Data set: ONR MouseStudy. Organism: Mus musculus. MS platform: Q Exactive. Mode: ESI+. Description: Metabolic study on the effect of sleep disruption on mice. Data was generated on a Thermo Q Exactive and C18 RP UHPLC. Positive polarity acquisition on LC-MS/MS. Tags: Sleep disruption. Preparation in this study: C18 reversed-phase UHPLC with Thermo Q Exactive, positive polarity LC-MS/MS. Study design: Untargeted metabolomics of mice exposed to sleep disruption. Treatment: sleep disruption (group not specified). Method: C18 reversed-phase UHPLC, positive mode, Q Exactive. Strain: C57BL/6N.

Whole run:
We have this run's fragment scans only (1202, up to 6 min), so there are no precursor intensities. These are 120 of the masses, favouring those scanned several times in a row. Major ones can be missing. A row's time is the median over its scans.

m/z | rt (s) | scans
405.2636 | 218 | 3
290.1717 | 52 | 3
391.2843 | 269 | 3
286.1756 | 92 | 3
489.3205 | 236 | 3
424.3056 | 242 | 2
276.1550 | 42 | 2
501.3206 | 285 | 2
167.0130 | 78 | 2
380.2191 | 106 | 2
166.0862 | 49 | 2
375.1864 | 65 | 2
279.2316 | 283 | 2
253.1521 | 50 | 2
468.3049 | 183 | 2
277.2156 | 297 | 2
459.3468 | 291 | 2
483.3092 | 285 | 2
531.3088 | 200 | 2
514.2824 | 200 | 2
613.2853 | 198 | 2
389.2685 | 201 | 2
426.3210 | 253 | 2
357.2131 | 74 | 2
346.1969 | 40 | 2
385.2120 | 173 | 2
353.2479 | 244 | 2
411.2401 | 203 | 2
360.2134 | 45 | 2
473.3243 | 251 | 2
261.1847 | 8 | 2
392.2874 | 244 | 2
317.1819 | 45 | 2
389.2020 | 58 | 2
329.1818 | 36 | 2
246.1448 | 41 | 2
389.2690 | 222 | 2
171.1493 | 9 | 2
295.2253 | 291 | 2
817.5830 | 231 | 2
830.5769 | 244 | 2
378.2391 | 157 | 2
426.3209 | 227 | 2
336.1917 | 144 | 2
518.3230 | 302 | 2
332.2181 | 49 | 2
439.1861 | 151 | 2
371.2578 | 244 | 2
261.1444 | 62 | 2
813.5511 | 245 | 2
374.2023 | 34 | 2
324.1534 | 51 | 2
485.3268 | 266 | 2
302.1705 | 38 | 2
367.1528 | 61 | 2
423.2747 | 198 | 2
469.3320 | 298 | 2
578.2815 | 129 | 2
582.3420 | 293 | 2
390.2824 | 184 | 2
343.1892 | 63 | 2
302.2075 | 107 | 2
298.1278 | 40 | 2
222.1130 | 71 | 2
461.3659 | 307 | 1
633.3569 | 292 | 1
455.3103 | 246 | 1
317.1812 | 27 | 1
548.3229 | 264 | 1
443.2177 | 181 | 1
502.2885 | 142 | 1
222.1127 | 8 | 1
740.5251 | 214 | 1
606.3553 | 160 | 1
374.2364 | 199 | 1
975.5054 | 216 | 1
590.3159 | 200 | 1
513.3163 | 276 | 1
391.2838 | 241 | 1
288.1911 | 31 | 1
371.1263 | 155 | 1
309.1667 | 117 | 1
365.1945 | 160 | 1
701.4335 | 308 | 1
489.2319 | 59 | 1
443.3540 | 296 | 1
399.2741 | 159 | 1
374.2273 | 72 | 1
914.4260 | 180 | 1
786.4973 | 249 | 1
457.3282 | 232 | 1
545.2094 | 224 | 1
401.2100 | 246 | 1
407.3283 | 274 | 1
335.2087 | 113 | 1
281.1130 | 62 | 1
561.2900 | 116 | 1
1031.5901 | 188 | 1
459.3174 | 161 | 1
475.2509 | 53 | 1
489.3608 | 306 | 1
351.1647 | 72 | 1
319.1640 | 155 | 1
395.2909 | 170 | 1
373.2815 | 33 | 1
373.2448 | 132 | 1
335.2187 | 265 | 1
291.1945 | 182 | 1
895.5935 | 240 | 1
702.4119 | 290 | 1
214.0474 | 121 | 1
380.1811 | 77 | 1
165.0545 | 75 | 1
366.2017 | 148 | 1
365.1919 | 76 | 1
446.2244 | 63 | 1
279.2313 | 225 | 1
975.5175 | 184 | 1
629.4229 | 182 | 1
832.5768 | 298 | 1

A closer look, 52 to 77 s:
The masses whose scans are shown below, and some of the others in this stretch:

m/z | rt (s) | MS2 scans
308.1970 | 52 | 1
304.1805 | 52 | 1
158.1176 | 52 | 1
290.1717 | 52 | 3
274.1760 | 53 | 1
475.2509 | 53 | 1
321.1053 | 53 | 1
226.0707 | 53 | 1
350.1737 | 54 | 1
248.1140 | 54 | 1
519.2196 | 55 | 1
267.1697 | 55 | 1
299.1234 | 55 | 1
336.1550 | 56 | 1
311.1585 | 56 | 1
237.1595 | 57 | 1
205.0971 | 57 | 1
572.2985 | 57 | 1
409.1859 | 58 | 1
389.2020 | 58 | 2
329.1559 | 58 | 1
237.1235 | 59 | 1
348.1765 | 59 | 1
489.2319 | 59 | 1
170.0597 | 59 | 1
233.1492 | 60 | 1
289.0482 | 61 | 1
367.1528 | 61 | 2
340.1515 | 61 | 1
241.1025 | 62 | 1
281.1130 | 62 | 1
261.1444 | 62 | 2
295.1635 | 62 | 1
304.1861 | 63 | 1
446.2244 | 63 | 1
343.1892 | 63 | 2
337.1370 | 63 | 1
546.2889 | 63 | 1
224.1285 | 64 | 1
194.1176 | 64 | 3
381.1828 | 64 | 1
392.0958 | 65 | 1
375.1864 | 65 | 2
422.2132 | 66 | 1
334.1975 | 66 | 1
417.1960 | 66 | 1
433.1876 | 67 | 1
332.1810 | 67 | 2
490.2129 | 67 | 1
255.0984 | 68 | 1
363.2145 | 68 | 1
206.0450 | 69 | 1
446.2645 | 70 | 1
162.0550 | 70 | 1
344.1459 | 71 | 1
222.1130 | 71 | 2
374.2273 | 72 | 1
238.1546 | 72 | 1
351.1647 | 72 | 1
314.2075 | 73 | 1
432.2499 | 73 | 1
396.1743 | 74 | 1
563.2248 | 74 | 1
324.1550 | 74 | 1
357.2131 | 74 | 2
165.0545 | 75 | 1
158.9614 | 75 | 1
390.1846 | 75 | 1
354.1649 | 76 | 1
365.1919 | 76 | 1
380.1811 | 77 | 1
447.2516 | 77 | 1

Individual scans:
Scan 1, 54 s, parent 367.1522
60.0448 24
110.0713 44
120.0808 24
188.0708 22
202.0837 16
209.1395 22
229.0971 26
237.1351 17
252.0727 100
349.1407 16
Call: Tentatively 1-beta-D-Glucopyranosyl-L-tryptophan, NC(Cc1cn(C2OC(CO)C(O)C(O)C2O)c2ccccc12)C(=O)O or a related isomer (C17H22N2O7, [M+H]+). (p = 0.69).
Peaks:
  349.1407: C17H21N2O6+
  252.0727: C11H12N2O5+•
  237.1351: C13H19NO3+•
  229.0971: C13H13N2O2+
  188.0708: C11H10NO2+
  120.0808: C8H10N+
  60.0448: C2H6NO+
Chance of each structure for C17H22N2O7 [M+H]+:
  1-beta-D-Glucopyranosyl-L-tryptophan, NC(Cc1cn(C2OC(CO)C(O)C(O)C2O)c2ccccc12)C(=O)O, p=16%
  Tryptophan 2-C-mannoside, NC(Cc1c(C2OC(CO)C(O)C(O)C2O)[nH]c2ccccc12)C(=O)O, p=11%
  other, p=73%

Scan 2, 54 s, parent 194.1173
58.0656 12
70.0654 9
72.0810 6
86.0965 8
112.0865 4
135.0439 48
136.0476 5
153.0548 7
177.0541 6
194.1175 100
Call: Ion C11H16NO2+, likely [M+H]+ of C11H15NO2; structure open. (p = 0.90).
Peaks:
  194.1175: C11H16NO2+ precursor
  135.0439: C8H7O2+
  86.0965: C5H12N+
  72.0810: C4H10N+
  70.0654: C4H8N+
  58.0656: C3H8N+

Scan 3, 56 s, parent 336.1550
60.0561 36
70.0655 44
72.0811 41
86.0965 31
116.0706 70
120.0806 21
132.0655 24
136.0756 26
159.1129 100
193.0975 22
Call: Ion C16H22N3O5+, likely [M+H]+ of C16H21N3O5; structure open. This scan alone may not settle the call. (p = 0.92).
Peaks:
  193.0975: C10H13N2O2+
  159.1129: C7H15N2O2+
  136.0756: C8H10NO+
  132.0655: C5H10NO3+
  120.0806: C8H10N+
  116.0706: C5H10NO2+
  86.0965: C5H12N+
  72.0811: C4H10N+
  70.0655: C4H8N+
Chance of each structure for C16H21N3O5 [M+H]+:
  NCC(=O)NC(Cc1ccccc1)C(=O)N1CC(O)CC1C(=O)O (in silico), p=6%
  NC(Cc1ccccc1)C(=O)NCC(=O)N1CC(O)CC1C(=O)O (in silico), p=4%
  other, p=90%

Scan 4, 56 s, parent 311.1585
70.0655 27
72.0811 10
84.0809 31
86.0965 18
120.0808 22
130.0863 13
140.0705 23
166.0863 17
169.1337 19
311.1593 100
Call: Ion C15H23N2O5+, likely [M+H]+ of C15H22N2O5; structure open. (p = 0.71).
Peaks:
  311.1593: C15H23N2O5+ precursor
  169.1337: C9H17N2O+
  166.0863: C9H12NO2+
  140.0705: C7H10NO2+
  130.0863: C6H12NO2+
  120.0808: C8H10N+
  86.0965: C5H12N+
  84.0809: C5H10N+
  72.0811: C4H10N+
  70.0655: C4H8N+

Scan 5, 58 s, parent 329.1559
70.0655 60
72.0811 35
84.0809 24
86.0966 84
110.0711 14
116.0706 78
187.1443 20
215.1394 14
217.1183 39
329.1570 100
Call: By mass alone: 116.0706 C5H10NO2+, 110.0711 C5H8N3+, 86.0966 C5H12N+, 84.0809 C5H10N+, 72.0811 C4H10N+, 70.0655 C4H8N+. Often a marker: 110.0711 (histidine immonium), 86.0966 (leucine or isoleucine immonium), 84.0809 (lysine or pipecolate immonium); isomers are possible. Ranked ion formulas (unconfirmed): C12H21N6O5+, score 0.27; C11H25N2O9+, score 0.08. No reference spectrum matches.

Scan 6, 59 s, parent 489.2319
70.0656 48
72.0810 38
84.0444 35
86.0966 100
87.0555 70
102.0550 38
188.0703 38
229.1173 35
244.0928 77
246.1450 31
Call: Tentatively CCC(C)C(NC(=O)C(CC(N)=O)NC(=O)C(CCC(=O)O)NC(=O)C(N)CC(N)=O)C(=O)O or a related isomer (C19H32N6O9, [M+H]+). (p = 0.52).
Peaks:
  246.1450: C10H20N3O4+
  244.0928: C9H14N3O5+
  229.1173: C10H17N2O4+
  188.0703: C11H10NO2+
  102.0550: C4H8NO2+
  87.0555: C3H7N2O+
  86.0966: C5H12N+
  84.0444: C4H6NO+
  72.0810: C4H10N+
  70.0656: C4H8N+
Chance of each structure for C19H32N6O9 [M+H]+:
  CCC(C)C(NC(=O)C(CC(N)=O)NC(=O)C(CCC(=O)O)NC(=O)C(N)CC(N)=O)C(=O)O, p=19%
  CC(C)CC(NC(=O)C(CC(N)=O)NC(=O)C(CCC(=O)O)NC(=O)C(N)CC(N)=O)C(=O)O (in silico), p=5%
  other, p=76%

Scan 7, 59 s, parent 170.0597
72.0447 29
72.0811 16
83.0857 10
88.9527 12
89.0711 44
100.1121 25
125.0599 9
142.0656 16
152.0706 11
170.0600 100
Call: Best ion formula, uncertain: C11H8NO+. May be an in-source fragment.

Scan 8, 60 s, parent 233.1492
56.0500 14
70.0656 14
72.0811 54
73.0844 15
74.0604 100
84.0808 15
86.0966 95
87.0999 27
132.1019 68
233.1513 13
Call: Ion C10H21N2O4+, likely [M+H]+ of C10H20N2O4; structure open. (p = 0.96).
Peaks:
  233.1513: C10H21N2O4+ precursor
  132.1019: C6H14NO2+
  86.0966: C5H12N+
  84.0808: C5H10N+
  74.0604: C3H8NO+
  72.0811: C4H10N+
  70.0656: C4H8N+
  56.0500: C3H6N+
Chance of each structure for C10H20N2O4 [M+H]+:
  Threonylleucine, CC(C)CC(NC(=O)C(N)C(C)O)C(=O)O, p=7%
  Thr-Ile, CCC(C)C(NC(=O)C(N)C(C)O)C(=O)O, p=6%
  other, p=87%

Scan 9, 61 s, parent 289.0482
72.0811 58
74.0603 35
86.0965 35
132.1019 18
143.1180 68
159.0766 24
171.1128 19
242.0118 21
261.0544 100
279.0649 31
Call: Neutral losses: CO to 261.0544. By mass alone: 86.0965 C5H12N+, 74.0603 C3H8NO+, 72.0811 C4H10N+. Often a marker: 86.0965 (leucine or isoleucine immonium); isomers are possible. Formula: undetermined. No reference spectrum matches.

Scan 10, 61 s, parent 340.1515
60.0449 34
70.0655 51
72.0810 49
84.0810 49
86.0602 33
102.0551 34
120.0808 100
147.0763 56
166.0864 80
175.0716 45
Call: Tentatively Ser-Ser-Phe, NC(CO)C(=O)NC(CO)C(=O)NC(Cc1ccccc1)C(=O)O or a related isomer (C15H21N3O6, [M+H]+). (p = 0.60).
Peaks:
  175.0716: C6H11N2O4+
  166.0864: C9H12NO2+
  147.0763: C5H11N2O3+
  120.0808: C8H10N+
  102.0551: C4H8NO2+
  86.0602: C4H8NO+
  84.0810: C5H10N+
  72.0810: C4H10N+
  70.0655: C4H8N+
  60.0449: C2H6NO+

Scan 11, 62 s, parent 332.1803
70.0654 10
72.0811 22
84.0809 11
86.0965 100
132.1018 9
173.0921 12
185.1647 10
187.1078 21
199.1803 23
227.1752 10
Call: Ion C14H26N3O6+, likely [M+H]+ of C14H25N3O6; structure open. This scan alone may not settle the call. (p = 0.83).
Peaks:
  227.1752: C12H23N2O2+
  199.1803: C11H23N2O+
  187.1078: C8H15N2O3+
  185.1647: C10H21N2O+
  173.0921: C7H13N2O3+
  132.1018: C6H14NO2+
  86.0965: C5H12N+
  84.0809: C5H10N+
  72.0811: C4H10N+
  70.0654: C4H8N+

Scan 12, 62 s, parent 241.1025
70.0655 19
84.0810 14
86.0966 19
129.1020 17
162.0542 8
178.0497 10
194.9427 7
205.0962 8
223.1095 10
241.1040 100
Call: By mass alone: 86.0966 C5H12N+, 84.0810 C5H10N+, 70.0655 C4H8N+. Often a marker: 86.0966 (leucine or isoleucine immonium), 84.0810 (lysine or pipecolate immonium), 70.0655 (proline immonium); isomers are possible. Ranked ion formulas (unconfirmed): C7H17N2O7+, score 0.11. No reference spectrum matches.

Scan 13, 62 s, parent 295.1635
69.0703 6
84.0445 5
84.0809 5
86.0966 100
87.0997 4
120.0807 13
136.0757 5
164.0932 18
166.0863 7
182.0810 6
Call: Ion C15H23N2O4+, likely [M+H]+ of C15H22N2O4; structure open. (p = 1.00). Class: Carboxylic acids and derivatives.
Peaks:
  182.0810: C9H12NO3+
  166.0863: C9H12NO2+
  136.0757: C8H10NO+
  120.0807: C8H10N+
  86.0966: C5H12N+
  84.0809: C5H10N+
  84.0445: C4H6NO+
  69.0703: C5H9+
Chance of each structure for C15H22N2O4 [M+H]+:
  Ile-Tyr, CCC(C)C(N)C(=O)NC(Cc1ccc(O)cc1)C(=O)O, p=27%
  H-Leu-Tyr-OH, CC(C)CC(N)C(=O)NC(Cc1ccc(O)cc1)C(=O)O, p=11%
  other, p=62%

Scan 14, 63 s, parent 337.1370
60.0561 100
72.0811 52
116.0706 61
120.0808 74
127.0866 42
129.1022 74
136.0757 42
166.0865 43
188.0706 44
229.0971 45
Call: Best ion formula, uncertain: C16H21N2O6+. This scan alone may not settle the call. (p = 0.67).
Peaks:
  229.0971: C13H13N2O2+
  188.0706: C11H10NO2+
  166.0865: C9H12NO2+
  136.0757: C8H10NO+
  129.1022: C6H13N2O+
  127.0866: C6H11N2O+
  120.0808: C8H10N+
  116.0706: C5H10NO2+
  72.0811: C4H10N+

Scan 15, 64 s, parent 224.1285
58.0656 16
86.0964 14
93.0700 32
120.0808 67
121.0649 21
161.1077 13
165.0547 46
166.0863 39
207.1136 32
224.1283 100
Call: Ion formula C12H18NO3+; adduct and structure open. This scan alone may not settle the call. (p = 0.92).
Peaks:
  224.1283: C12H18NO3+ precursor
  166.0863: C9H12NO2+
  165.0547: C9H9O3+
  121.0649: C8H9O+
  120.0808: C8H10N+
  93.0700: C7H9+
  86.0964: C5H12N+
  58.0656: C3H8N+

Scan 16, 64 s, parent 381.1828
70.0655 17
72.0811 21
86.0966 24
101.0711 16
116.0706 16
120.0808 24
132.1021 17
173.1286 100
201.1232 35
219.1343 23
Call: By mass alone: 132.1021 C6H14NO2+, 120.0808 C8H10N+, 116.0706 C5H10NO2+, 101.0711 C4H9N2O+, 86.0966 C5H12N+, 72.0811 C4H10N+, 70.0655 C4H8N+. Often a marker: 120.0808 (phenylalanine immonium), 86.0966 (leucine or isoleucine immonium), 70.0655 (proline immonium); isomers are possible. Ranked ion formulas (unconfirmed): C19H29N2O4S+, score 0.08. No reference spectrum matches.

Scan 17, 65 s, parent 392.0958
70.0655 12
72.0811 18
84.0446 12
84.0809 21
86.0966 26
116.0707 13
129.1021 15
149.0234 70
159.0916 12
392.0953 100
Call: Best ion formula, uncertain: C16H19NNaO9+. Another ion of the same compound would help confirm this. (p = 0.52).
Peaks:
  392.0953: C16H19NNaO9+ precursor
  149.0234: C8H5O3+
  116.0707: C5H10NO2+
  86.0966: C5H12N+
  84.0809: C5H10N+
  84.0446: C4H6NO+
  72.0811: C4H10N+
  70.0655: C4H8N+

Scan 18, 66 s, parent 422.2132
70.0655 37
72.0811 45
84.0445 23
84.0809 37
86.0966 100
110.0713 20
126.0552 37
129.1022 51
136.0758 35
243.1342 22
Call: Best ion formula, uncertain: C17H32N3O9+. Another ion of the same compound would help confirm this. (p = 0.81).
Peaks:
  243.1342: C11H19N2O4+
  136.0758: C8H10NO+
  129.1022: C6H13N2O+
  126.0552: C6H8NO2+
  110.0713: C5H8N3+
  86.0966: C5H12N+
  84.0809: C5H10N+
  84.0445: C4H6NO+
  72.0811: C4H10N+
  70.0655: C4H8N+

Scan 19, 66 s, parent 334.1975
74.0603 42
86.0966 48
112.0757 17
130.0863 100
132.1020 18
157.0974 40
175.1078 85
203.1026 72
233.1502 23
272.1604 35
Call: Tentatively Thr-Thr-Leu, CC(C)CC(NC(=O)C(NC(=O)C(N)C(C)O)C(C)O)C(=O)O or a related isomer (C14H27N3O6, [M+H]+). (p = 0.51).
Peaks:
  272.1604: C12H22N3O4+
  233.1502: C10H21N2O4+
  203.1026: C8H15N2O4+
  175.1078: C7H15N2O3+
  157.0974: C7H13N2O2+
  132.1020: C6H14NO2+
  130.0863: C6H12NO2+
  112.0757: C6H10NO+
  86.0966: C5H12N+
  74.0603: C3H8NO+
Chance of each structure for C14H27N3O6 [M+H]+:
  Thr-Thr-Leu, CC(C)CC(NC(=O)C(NC(=O)C(N)C(C)O)C(C)O)C(=O)O, p=15%
  Thr-Thr-Ile, CCC(C)C(NC(=O)C(NC(=O)C(N)C(C)O)C(C)O)C(=O)O, p=11%
  other, p=74%

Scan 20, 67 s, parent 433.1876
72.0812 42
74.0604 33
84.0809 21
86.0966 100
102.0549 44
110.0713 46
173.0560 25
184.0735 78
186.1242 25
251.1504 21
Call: By mass alone: 102.0549 C4H8NO2+, 86.0966 C5H12N+, 84.0809 C5H10N+, 74.0604 C3H8NO+, 72.0812 C4H10N+. Often a marker: 84.0809 (lysine or pipecolate immonium); isomers are possible. Formula: undetermined. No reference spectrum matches.

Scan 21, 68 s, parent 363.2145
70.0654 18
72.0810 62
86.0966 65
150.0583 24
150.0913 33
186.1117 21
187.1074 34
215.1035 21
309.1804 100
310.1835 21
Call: Best ion formula, uncertain: C16H31N2O7+. This scan alone may not settle the call. (p = 0.68).
Peaks:
  309.1804: C16H25N2O4+
  215.1035: C9H15N2O4+
  187.1074: C8H15N2O3+
  186.1117: C9H16NO3+
  150.0913: C9H12NO+
  86.0966: C5H12N+
  72.0810: C4H10N+
  70.0654: C4H8N+

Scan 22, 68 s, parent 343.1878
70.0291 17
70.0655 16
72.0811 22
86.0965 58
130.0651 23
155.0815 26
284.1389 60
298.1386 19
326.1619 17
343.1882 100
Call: Best ion formula, uncertain: C17H23N6O2+. (p = 0.66).
Peaks:
  343.1882: C17H23N6O2+ precursor
  326.1619: C17H20N5O2+
  284.1389: C16H18N3O2+
  155.0815: C7H11N2O2+
  130.0651: C9H8N+
  86.0965: C5H12N+
  72.0811: C4H10N+
  70.0655: C4H8N+
  70.0291: C3H4NO+
Chance of each structure for C17H22N6O2 [M+H]+:
  NC(N)=NCCCC1NC(=O)C(Cc2c[nH]c3ccccc23)NC1=O, p=35%
  other, p=65%

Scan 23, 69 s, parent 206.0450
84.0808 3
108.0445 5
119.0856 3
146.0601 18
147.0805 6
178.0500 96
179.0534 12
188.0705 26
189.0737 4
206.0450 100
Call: [M+H]+ of C10H7NO4, probably xanthurenic acid, O=C(O)c1cc(O)c2cccc(O)c2n1. (p = 0.74).
Peaks:
  206.0450: C10H8NO4+ precursor
  178.0500: C9H8NO3+
  108.0445: C6H6NO+
Chance of each structure for C10H7NO4 [M+H]+:
  xanthurenic acid, O=C(O)c1cc(O)c2cccc(O)c2n1, p=74%
  other, p=26%

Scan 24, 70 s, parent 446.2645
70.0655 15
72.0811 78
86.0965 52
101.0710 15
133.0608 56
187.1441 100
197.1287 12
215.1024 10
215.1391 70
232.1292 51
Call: By mass alone: 101.0710 C4H9N2O+, 86.0965 C5H12N+, 72.0811 C4H10N+, 70.0655 C4H8N+. Often a marker: 86.0965 (leucine or isoleucine immonium), 70.0655 (proline immonium); isomers are possible. Ranked ion formulas (unconfirmed): C24H36N3O5+, score 0.28. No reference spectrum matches.

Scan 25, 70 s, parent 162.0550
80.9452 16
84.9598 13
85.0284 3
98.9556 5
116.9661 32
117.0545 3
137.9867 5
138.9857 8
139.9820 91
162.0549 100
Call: Likely magnesium adduct ion: MgC3H12N3OS+. (p = 0.56)

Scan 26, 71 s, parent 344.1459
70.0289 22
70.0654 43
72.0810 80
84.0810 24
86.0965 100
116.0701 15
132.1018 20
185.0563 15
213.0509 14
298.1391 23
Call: Best ion formula, uncertain: C14H22N3O7+. This scan alone may not settle the call. (p = 0.62).
Peaks:
  298.1391: C13H20N3O5+
  213.0509: C8H9N2O5+
  185.0563: C7H9N2O4+
  132.1018: C6H14NO2+
  116.0701: C5H10NO2+
  86.0965: C5H12N+
  84.0810: C5H10N+
  72.0810: C4H10N+
  70.0654: C4H8N+
  70.0289: C3H4NO+

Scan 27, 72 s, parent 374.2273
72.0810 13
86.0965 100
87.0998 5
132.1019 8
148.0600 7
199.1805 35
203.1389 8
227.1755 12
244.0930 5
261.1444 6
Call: Ion C17H32N3O6+, likely [M+H]+ of C17H31N3O6; structure open. (p = 0.99).
Peaks:
  261.1444: C11H21N2O5+
  244.0930: C9H14N3O5+
  227.1755: C12H23N2O2+
  203.1389: C9H19N2O3+
  199.1805: C11H23N2O+
  148.0600: C5H10NO4+
  132.1019: C6H14NO2+
  86.0965: C5H12N+
  72.0810: C4H10N+
Chance of each structure for C17H31N3O6 [M+H]+:
  Leu-Leu-Glu, CC(C)CC(N)C(=O)NC(CC(C)C)C(=O)NC(CCC(=O)O)C(=O)O, p=11%
  Ile-Leu-Glu, CCC(C)C(N)C(=O)NC(CC(C)C)C(=O)NC(CCC(=O)O)C(=O)O, p=6%
  Ile-Ile-Glu, CCC(C)C(N)C(=O)NC(C(=O)NC(CCC(=O)O)C(=O)O)C(C)CC, p=4%
  other, p=79%

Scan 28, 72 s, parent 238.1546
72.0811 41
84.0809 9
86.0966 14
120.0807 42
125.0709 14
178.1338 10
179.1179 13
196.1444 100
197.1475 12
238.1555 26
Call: Ion C12H20N3O2+, likely [M+H]+ of C12H19N3O2; structure open. (p = 0.79).
Peaks:
  238.1555: C12H20N3O2+ precursor
  196.1444: C10H18N3O+
  179.1179: C10H15N2O+
  178.1338: C10H16N3+
  125.0709: C6H9N2O+
  120.0807: C8H10N+
  86.0966: C5H12N+
  84.0809: C5H10N+
  72.0811: C4H10N+

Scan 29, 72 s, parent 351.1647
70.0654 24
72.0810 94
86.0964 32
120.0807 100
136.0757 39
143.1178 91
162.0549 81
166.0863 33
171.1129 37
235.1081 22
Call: [M+H]+ of C16H22N4O5; probably Gln-Gly-Phe, NC(=O)CCC(N)C(=O)NCC(=O)NC(Cc1ccccc1)C(=O)O or a near isomer. (p = 0.73). Class: Polypeptides.
Peaks:
  235.1081: C12H15N2O3+
  171.1129: C8H15N2O2+
  166.0863: C9H12NO2+
  162.0549: C9H8NO2+
  143.1178: C7H15N2O+
  136.0757: C8H10NO+
  120.0807: C8H10N+
  86.0964: C5H12N+
  72.0810: C4H10N+
  70.0654: C4H8N+

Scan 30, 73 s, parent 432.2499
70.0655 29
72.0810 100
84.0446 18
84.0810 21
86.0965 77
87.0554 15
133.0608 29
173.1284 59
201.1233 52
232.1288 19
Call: By mass alone: 87.0554 C3H7N2O+, 86.0965 C5H12N+, 84.0810 C5H10N+, 84.0446 C4H6NO+, 72.0810 C4H10N+, 70.0655 C4H8N+. Often a marker: 84.0810 (lysine or pipecolate immonium), 84.0446 (glutamate or glutamine fragment), 70.0655 (proline immonium); isomers are possible. Formula: undetermined. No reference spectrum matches.

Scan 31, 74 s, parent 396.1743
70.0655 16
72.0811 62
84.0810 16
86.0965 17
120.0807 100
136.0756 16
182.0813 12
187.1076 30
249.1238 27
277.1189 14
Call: Tentatively Asp-Val-Tyr, CC(C)C(NC(=O)C(N)CC(=O)O)C(=O)NC(Cc1ccc(O)cc1)C(=O)O or a related isomer (C18H25N3O7, [M+H]+). (p = 0.57). Class: Polypeptides.
Peaks:
  277.1189: C14H17N2O4+
  249.1238: C13H17N2O3+
  187.1076: C8H15N2O3+
  182.0813: C9H12NO3+
  136.0756: C8H10NO+
  120.0807: C8H10N+
  86.0965: C5H12N+
  84.0810: C5H10N+
  72.0811: C4H10N+
  70.0655: C4H8N+

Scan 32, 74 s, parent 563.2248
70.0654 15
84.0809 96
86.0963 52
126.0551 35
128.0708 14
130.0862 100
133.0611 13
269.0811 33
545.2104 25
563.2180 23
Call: Best ion formula, uncertain: C27H35N2O11+. This scan alone may not settle the call. (p = 0.69).
Peaks:
  563.2180: C27H35N2O11+ precursor
  545.2104: C27H33N2O10+
  269.0811: C16H13O4+
  133.0611: C4H9N2O3+
  130.0862: C6H12NO2+
  128.0708: C6H10NO2+
  126.0551: C6H8NO2+
  86.0963: C5H12N+
  84.0809: C5H10N+
  70.0654: C4H8N+

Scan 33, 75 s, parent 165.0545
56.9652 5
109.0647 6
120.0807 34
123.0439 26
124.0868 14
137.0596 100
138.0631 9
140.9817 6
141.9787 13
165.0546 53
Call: Neutral losses: CO to 137.0596, C2H2O to 123.0439. Formula: undetermined. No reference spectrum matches.

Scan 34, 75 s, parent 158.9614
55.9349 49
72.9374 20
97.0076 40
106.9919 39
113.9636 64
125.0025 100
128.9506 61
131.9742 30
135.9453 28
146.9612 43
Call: Likely salt cluster ion. (p = 0.80)

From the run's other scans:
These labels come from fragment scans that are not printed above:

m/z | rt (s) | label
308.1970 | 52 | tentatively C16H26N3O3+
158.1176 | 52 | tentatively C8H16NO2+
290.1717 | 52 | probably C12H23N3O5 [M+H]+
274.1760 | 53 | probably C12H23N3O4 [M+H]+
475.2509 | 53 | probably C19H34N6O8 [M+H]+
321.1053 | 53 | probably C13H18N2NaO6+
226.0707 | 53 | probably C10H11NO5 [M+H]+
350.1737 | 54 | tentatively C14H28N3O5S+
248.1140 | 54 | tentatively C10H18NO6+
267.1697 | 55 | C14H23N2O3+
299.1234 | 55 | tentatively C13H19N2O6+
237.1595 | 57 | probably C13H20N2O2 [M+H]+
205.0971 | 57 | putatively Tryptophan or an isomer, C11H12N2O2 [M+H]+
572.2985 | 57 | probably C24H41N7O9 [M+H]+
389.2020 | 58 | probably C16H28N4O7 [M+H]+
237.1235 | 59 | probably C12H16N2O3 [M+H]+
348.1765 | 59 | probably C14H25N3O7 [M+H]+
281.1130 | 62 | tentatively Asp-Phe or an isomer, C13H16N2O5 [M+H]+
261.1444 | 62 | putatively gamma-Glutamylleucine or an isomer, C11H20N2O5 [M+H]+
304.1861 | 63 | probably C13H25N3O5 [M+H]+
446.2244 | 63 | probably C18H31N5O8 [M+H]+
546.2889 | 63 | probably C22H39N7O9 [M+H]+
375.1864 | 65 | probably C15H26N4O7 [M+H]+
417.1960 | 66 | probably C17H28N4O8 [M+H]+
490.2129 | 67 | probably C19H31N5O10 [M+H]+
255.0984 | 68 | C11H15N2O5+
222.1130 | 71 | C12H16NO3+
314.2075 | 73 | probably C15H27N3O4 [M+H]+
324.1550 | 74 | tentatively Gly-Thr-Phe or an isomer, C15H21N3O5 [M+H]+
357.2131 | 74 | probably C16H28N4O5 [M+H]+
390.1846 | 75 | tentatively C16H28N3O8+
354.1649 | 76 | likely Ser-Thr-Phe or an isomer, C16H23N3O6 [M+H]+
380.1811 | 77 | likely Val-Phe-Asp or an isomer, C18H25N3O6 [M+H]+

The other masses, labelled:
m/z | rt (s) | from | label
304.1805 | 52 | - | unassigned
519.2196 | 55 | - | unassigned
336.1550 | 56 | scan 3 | probably C16H21N3O5 [M+H]+
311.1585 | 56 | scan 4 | probably C15H22N2O5 [M+H]+
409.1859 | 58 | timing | probably [2M+H]+ of the molecule that gives 205.0971 (putatively Tryptophan or an isomer)
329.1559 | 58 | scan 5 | unassigned
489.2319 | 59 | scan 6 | tentatively CCC(C)C(NC(=O)C(CC(N)=O)NC(=O)C(CCC(=O)O)NC(=O)C(N)CC(N)=O)C(=O)O or an isomer, C19H32N6O9 [M+H]+
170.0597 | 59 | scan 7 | tentatively C11H8NO+
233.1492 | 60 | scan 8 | probably C10H20N2O4 [M+H]+
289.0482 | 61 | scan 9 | unassigned
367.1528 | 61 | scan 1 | tentatively 1-beta-D-Glucopyranosyl-L-tryptophan or an isomer, C17H22N2O7 [M+H]+
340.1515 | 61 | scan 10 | tentatively Ser-Ser-Phe or an isomer, C15H21N3O6 [M+H]+
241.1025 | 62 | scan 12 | unassigned
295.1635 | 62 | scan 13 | probably C15H22N2O4 [M+H]+
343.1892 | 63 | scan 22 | tentatively C17H23N6O2+
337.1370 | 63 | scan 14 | tentatively C16H21N2O6+
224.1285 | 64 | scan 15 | probably C12H18NO3+
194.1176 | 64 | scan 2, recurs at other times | probably C11H15NO2 [M+H]+ (perhaps background, or a peak's tail)
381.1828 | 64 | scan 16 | unassigned
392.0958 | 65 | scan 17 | tentatively C16H19NNaO9+
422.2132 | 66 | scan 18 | tentatively C17H32N3O9+
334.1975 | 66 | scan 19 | tentatively Thr-Thr-Leu or an isomer, C14H27N3O6 [M+H]+
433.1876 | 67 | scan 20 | unassigned
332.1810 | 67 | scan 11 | probably C14H25N3O6 [M+H]+
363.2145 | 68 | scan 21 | tentatively C16H31N2O7+
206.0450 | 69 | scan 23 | likely xanthurenic acid, C10H7NO4 [M+H]+
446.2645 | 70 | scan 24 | unassigned
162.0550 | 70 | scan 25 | probably a magnesium adduct ion
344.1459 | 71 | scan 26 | tentatively C14H22N3O7+
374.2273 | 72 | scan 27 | probably C17H31N3O6 [M+H]+
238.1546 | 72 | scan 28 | probably C12H19N3O2 [M+H]+
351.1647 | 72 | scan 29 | likely Gln-Gly-Phe or an isomer, C16H22N4O5 [M+H]+
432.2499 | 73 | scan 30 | unassigned
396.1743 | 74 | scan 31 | tentatively Asp-Val-Tyr or an isomer, C18H25N3O7 [M+H]+
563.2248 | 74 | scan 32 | tentatively C27H35N2O11+
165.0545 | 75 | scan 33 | unassigned
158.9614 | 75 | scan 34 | probably a salt cluster ion
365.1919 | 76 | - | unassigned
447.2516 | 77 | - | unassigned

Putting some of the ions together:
- At 57 s, 2 masses probably come from one molecule, putatively Tryptophan or an isomer (C11H12N2O2): 205.0971 [M+H]+ and 409.1859 [2M+H]+.